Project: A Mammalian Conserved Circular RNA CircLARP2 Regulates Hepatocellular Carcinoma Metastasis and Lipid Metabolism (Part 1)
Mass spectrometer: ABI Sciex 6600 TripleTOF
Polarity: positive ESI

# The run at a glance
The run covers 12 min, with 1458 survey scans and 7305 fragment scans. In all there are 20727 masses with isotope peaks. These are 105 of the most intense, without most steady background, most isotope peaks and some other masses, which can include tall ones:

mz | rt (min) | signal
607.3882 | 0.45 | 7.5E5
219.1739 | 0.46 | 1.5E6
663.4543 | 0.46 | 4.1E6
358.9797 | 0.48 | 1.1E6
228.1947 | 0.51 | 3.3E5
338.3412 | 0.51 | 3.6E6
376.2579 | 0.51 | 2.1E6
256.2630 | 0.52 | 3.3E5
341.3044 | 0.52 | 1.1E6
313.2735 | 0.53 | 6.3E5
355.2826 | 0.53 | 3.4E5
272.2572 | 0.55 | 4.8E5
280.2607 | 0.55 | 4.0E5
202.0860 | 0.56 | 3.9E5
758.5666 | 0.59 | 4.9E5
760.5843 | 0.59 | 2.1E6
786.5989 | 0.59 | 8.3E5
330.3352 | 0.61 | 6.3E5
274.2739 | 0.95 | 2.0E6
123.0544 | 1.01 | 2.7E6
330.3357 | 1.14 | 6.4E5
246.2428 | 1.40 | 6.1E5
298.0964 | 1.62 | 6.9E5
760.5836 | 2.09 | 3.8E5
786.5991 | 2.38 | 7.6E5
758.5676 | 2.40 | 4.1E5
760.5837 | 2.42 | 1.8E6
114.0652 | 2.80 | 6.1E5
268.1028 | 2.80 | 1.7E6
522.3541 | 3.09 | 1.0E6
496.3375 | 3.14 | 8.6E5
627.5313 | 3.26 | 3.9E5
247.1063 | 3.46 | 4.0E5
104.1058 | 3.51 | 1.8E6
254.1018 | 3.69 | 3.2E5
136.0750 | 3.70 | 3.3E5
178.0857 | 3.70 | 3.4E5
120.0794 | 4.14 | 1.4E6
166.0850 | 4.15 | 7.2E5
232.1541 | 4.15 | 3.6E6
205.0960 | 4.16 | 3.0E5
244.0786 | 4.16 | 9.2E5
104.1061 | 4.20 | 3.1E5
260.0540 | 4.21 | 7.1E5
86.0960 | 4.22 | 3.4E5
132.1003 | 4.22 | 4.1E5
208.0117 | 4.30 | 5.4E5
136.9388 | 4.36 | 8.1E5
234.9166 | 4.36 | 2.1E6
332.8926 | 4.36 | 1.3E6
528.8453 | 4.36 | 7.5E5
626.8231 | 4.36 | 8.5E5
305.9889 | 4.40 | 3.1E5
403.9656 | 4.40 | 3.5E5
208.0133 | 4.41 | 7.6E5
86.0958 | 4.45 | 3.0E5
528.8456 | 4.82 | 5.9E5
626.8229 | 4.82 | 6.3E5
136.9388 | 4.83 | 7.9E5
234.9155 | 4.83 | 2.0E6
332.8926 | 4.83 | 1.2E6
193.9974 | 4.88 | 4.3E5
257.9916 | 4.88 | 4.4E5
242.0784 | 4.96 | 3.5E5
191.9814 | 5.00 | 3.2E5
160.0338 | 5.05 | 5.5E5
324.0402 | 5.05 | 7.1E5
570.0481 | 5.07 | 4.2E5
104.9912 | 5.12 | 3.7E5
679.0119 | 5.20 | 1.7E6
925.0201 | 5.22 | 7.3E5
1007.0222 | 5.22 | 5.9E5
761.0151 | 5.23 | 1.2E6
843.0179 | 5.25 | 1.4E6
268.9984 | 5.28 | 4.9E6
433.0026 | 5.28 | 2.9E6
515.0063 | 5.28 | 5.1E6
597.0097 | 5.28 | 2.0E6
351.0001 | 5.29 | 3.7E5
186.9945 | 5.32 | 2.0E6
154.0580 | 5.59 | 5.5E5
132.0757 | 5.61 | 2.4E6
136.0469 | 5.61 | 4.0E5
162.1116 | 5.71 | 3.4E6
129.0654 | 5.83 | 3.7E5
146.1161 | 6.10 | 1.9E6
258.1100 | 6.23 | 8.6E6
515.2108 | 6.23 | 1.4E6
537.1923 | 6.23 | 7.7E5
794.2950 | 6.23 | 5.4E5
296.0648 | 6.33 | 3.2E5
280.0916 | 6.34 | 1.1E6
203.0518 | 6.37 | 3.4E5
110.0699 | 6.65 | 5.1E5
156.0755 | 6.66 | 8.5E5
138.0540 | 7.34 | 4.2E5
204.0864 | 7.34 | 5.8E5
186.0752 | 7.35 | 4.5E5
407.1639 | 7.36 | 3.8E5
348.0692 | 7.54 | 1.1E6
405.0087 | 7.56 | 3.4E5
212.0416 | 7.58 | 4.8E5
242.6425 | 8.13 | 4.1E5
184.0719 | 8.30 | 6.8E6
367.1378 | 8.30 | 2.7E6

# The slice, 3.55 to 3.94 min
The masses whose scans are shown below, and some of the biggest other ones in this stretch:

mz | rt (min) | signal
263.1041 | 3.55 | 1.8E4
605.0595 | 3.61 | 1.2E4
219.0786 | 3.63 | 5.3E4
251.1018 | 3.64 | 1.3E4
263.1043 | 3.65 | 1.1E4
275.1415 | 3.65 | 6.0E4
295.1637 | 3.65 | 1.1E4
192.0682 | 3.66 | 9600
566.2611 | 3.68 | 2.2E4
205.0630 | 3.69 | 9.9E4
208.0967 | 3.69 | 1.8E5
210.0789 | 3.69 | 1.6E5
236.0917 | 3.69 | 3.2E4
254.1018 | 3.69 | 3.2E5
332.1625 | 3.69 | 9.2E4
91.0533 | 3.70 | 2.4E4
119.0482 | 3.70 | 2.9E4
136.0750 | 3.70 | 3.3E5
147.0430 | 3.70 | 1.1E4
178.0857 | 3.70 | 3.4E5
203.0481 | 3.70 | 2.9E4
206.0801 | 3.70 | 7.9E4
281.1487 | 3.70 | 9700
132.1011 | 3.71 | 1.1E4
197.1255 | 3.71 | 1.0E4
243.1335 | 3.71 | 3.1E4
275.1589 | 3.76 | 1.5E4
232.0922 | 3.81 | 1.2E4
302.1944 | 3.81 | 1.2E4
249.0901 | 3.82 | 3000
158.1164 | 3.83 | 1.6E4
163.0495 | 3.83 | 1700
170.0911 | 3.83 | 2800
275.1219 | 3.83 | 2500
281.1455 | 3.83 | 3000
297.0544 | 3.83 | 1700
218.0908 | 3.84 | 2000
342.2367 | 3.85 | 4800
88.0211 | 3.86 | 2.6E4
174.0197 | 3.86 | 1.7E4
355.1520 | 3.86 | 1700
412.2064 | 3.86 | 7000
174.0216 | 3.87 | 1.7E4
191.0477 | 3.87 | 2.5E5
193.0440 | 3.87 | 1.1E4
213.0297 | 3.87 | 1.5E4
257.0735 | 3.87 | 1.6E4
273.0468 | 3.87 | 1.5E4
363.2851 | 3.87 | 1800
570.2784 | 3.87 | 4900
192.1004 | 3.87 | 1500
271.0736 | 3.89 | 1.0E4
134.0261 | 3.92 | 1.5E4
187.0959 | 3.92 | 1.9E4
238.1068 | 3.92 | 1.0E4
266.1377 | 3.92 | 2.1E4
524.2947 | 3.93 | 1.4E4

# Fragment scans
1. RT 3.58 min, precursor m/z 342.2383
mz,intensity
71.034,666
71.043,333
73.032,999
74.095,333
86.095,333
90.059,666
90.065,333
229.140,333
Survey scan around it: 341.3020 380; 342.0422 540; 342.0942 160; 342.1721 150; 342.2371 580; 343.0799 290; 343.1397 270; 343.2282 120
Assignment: Composition C17H32N3O4+; not identified further. A better scan would help confirm this. Some main peaks are unassigned, so the spectrum may be mixed. The spectrum may be mixed.

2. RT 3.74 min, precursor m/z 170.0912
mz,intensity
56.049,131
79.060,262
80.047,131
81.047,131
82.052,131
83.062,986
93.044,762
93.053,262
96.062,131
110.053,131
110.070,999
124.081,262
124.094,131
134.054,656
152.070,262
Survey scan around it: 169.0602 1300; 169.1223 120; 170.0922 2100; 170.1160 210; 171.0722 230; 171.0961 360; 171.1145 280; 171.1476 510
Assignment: Neutral losses: C2H4O2 to 110.070. Low-mass fragments fit 93.053 C3H9O3+, 56.049 C3H6N+.

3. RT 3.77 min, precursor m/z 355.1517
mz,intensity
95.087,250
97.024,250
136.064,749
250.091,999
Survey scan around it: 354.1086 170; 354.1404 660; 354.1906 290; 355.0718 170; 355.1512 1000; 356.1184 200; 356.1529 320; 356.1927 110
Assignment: Likely S-Adenosylmethioninamine, C[S+](CCCN)CC1OC(n2cnc3c(N)ncnc32)C(O)C1O (C14H23N6O3S, [M]+). Class: 5'-deoxyribonucleosides.
Chance of each structure for C14H23N6O3S [M]+: S-Adenosylmethioninamine, C[S+](CCCN)CC1OC(n2cnc3c(N)ncnc32)C(O)C1O 0.79 | not listed 0.21
Peaks: 95.087 C7H11+

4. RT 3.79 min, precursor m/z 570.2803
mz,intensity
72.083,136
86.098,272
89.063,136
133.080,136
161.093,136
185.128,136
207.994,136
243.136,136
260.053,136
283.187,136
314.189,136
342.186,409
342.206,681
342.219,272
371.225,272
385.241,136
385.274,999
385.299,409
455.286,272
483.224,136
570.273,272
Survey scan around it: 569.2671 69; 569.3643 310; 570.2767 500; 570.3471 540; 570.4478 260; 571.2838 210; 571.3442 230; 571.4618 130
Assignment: Tentatively the lipid LPS 22:6 (C28H44NO9P, [M+H]+). A better scan would help confirm this. The spectrum may be mixed.
Peaks: 86.098 C5H12N+ | 314.189 C16H29NO3P+ | 385.274 C25H37O3+

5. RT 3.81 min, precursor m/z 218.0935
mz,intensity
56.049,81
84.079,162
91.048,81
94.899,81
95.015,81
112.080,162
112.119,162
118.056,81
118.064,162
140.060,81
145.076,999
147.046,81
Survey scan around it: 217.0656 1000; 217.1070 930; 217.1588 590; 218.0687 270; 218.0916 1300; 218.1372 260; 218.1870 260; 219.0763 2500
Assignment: Low-mass fragments fit 84.079 C5H10N+, 56.049 C3H6N+. Ranked ion formulas (unconfirmed): C9H17NO3P+, score 0.32; C11H12N3O2+, score 0.09. The spectrum may be mixed.

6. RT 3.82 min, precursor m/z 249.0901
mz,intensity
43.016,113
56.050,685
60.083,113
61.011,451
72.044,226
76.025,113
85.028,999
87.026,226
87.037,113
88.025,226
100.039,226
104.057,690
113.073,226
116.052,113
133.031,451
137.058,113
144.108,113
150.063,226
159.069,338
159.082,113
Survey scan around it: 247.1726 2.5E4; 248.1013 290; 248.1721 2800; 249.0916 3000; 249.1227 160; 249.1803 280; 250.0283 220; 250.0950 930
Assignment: Neutral losses: C6H10O5 to 87.037. Low-mass fragments fit 72.044 C3H6NO+, 56.050 C3H6N+.

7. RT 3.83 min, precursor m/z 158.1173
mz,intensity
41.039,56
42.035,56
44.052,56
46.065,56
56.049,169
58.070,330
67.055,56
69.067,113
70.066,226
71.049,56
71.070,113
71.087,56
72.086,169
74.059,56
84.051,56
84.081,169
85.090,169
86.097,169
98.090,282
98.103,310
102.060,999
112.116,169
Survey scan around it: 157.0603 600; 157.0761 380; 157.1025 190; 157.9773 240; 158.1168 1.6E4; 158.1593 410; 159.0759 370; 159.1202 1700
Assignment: Low-mass fragments fit 86.097 C5H12N+, 84.081 C5H10N+, 74.059 C3H8NO+, 70.066 C4H8N+, 67.055 C5H7+, 56.049 C3H6N+, 46.065 C2H8N+, 41.039 C3H5+.

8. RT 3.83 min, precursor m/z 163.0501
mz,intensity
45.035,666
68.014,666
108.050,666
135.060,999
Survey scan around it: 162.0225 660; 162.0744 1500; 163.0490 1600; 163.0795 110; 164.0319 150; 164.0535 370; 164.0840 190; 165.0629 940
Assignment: Ion formula probably C8H7N2O2+. Some main peaks are unassigned, so the spectrum may be mixed.

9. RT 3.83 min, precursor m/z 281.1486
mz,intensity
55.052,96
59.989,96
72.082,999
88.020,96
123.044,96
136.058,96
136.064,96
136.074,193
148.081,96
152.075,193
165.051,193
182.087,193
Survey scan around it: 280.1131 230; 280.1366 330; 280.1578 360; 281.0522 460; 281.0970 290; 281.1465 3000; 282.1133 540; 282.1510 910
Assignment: Ion formula probably C14H21N2O4+.

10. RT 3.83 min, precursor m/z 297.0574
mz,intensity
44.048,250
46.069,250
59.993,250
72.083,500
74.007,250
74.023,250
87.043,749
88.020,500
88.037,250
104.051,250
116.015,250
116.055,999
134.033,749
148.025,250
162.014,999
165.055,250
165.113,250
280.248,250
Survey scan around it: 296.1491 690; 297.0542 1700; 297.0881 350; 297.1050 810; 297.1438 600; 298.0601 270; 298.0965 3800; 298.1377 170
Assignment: Low-mass fragments fit 87.043 C4H7O2+, 74.023 C2H4NO2+.

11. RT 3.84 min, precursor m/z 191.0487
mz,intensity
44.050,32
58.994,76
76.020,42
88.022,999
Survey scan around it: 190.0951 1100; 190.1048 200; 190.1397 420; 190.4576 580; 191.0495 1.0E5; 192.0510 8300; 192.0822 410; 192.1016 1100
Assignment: Ion C6H11N2O3S+, likely [M+H]+ of C6H10N2O3S; structure open. Class: Carboxylic acids and derivatives.
Chance of each structure for C6H10N2O3S [M+H]+: 2-[[(4R)-1,3-thiazolidine-4-carbonyl]amino]acetic acid, O=C(O)CNC(=O)C1CSCN1 (in silico) 0.19 | not listed 0.81
Peaks: 58.994 C2H3S+ | 76.020 C2H6NS+ | 88.022 C3H6NS+

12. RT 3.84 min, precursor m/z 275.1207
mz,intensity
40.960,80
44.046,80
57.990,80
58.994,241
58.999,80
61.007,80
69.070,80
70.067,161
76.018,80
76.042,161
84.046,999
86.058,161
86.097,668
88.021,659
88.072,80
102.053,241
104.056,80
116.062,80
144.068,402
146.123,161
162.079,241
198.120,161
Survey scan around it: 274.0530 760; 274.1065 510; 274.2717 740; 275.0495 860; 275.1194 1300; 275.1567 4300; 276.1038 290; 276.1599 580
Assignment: Low-mass fragments fit 86.097 C5H12N+, 69.070 C5H9+. The spectrum may be mixed.

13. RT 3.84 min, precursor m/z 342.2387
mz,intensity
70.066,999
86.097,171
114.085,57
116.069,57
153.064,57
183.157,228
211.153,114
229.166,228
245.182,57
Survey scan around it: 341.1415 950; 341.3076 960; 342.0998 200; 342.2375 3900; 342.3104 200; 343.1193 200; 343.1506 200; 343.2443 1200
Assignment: Tentatively diprotin A, CCC(C)C(N)C(=O)N1CCCC1C(=O)NC(C(=O)O)C(C)CC or a related isomer (C17H31N3O4, [M+H]+). Class: Carboxylic acids and derivatives. A better scan would help confirm this.
Peaks: 70.066 C4H8N+ | 86.097 C5H12N+ | 116.069 C5H10NO2+

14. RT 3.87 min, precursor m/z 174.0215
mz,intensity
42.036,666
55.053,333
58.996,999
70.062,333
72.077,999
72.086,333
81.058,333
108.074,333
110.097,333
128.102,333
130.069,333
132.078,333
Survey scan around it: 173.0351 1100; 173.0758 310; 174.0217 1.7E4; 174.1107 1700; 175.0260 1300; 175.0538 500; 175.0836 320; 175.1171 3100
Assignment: Composition C6H8NO3S+; not identified further. This ion alone may not settle the call. Some main peaks are unassigned, so the spectrum may be mixed.

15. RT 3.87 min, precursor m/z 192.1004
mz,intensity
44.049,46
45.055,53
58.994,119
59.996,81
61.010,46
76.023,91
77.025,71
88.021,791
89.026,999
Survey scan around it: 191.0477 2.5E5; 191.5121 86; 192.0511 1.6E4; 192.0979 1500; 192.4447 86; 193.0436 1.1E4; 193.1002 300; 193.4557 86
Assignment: Ion formula probably C11H14NO2+. May be an in-source fragment. The spectrum may be mixed.
Peaks: 44.049 C2H6N+

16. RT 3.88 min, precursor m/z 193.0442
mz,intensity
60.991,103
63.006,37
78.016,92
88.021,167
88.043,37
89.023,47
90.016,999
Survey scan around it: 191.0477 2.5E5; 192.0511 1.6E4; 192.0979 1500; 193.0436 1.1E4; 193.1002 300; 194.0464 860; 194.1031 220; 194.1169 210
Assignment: Ion formula probably C6H11N2O3S+. The selected precursor is its M+2 isotope peak.

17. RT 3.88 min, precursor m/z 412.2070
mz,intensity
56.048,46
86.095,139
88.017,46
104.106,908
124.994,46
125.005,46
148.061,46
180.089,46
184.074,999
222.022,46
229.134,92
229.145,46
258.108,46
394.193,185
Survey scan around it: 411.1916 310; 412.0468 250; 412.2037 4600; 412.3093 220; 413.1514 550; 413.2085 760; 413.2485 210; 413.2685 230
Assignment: Tentatively the lipid LPC 9:1;O (C17H34NO8P, [M+H]+).
Peaks: 86.095 C5H12N+ | 104.106 C5H14NO+ | 148.061 C5H10NO4+ | 229.145 C12H21O4+ | 258.108 C8H21NO6P+

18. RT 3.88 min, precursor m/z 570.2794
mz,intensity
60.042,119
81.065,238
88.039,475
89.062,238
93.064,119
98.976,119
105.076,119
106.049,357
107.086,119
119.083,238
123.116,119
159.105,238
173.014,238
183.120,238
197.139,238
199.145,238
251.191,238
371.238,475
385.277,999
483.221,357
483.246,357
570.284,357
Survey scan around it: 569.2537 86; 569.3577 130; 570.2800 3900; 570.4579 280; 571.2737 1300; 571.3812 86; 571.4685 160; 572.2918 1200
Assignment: Ion formula probably C28H45NO9P+. A better scan would help confirm this.

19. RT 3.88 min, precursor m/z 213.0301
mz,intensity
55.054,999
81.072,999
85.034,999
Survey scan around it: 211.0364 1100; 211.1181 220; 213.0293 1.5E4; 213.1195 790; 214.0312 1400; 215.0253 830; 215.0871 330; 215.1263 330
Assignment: Comes out with scan 11, and together they fit one molecule, C6H10N2O3S, as [M+H]+ there and [M+Na]+ here. That would make the ion C6H10N2NaO3S+.

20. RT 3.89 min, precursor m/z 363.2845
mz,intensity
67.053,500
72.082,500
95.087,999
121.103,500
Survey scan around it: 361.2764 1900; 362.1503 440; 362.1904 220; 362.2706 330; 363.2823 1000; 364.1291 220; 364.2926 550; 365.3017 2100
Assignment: Ion formula probably C21H40NaO3+. This ion alone may not settle the call.
Peaks: 95.087 C7H11+

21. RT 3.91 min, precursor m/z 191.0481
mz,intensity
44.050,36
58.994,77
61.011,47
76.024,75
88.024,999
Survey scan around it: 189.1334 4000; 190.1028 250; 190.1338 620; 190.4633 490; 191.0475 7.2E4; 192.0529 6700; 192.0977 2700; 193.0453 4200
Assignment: Composition C6H11N2O3S+; not identified further. A better scan would help confirm this. Some main peaks are unassigned, so the spectrum may be mixed.

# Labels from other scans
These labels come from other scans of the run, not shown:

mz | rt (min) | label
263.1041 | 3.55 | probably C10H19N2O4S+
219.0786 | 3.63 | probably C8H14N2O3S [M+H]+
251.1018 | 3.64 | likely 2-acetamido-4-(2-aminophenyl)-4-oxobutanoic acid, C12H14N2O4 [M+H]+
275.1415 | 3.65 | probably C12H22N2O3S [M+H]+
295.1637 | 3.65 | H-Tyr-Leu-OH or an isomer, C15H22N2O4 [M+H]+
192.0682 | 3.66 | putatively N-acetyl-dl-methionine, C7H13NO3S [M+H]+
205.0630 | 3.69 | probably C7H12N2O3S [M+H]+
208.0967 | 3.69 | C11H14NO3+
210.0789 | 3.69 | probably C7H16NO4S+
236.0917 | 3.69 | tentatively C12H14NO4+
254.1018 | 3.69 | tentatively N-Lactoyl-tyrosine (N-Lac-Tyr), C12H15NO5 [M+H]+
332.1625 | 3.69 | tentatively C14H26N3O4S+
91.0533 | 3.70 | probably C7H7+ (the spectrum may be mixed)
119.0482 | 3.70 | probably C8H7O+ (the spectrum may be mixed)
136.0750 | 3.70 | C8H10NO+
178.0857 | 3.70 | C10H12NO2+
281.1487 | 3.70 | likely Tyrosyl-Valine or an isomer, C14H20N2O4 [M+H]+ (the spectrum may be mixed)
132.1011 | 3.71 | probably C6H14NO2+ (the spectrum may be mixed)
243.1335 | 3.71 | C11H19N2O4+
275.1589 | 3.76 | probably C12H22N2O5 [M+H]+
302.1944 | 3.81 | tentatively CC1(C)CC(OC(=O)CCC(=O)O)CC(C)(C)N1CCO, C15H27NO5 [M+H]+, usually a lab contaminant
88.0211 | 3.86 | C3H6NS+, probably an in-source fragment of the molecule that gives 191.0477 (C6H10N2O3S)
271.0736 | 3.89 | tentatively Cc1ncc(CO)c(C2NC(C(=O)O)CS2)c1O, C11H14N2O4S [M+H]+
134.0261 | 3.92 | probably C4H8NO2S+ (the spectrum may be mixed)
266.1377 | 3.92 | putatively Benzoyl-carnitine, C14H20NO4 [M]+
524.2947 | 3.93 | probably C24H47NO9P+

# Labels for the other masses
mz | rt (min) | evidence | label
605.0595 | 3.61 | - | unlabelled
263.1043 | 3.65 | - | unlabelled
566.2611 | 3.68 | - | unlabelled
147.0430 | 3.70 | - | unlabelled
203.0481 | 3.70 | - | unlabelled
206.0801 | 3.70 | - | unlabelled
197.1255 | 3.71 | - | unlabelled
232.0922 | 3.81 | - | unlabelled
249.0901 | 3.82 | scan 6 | unlabelled
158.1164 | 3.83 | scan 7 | unlabelled
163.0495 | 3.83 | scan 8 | tentatively C8H7N2O2+ (the spectrum may be mixed)
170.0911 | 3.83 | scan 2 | unlabelled
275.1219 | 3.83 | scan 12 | unlabelled
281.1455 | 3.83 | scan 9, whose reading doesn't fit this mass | unlabelled
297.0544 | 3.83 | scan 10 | unlabelled
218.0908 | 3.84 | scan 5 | unlabelled
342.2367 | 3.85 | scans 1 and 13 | tentatively diprotin A or an isomer, C17H31N3O4 [M+H]+
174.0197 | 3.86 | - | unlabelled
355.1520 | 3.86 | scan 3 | likely S-Adenosylmethioninamine, C14H23N6O3S [M]+
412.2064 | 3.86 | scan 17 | tentatively LPC 9:1;O, C17H34NO8P [M+H]+
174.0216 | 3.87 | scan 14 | probably C6H8NO3S+ (the spectrum may be mixed)
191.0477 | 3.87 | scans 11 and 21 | probably C6H10N2O3S [M+H]+
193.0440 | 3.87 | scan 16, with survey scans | probably an isotope peak of 191.0477
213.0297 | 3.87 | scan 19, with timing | probably [M+Na]+ of the molecule that gives 191.0477 (C6H10N2O3S)
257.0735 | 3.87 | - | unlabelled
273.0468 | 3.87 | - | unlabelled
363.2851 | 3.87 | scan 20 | tentatively C21H40NaO3+
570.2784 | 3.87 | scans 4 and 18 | tentatively LPS 22:6, C28H44NO9P [M+H]+ (the spectrum may be mixed)
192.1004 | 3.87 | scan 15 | tentatively C11H14NO2+ (the spectrum may be mixed)
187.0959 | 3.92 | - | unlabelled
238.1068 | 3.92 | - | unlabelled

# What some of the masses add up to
- At 3.87 min, 3 masses probably come from one molecule, C6H10N2O3S: 191.0477 [M+H]+, 213.0297 [M+Na]+ and 88.0211 fragment.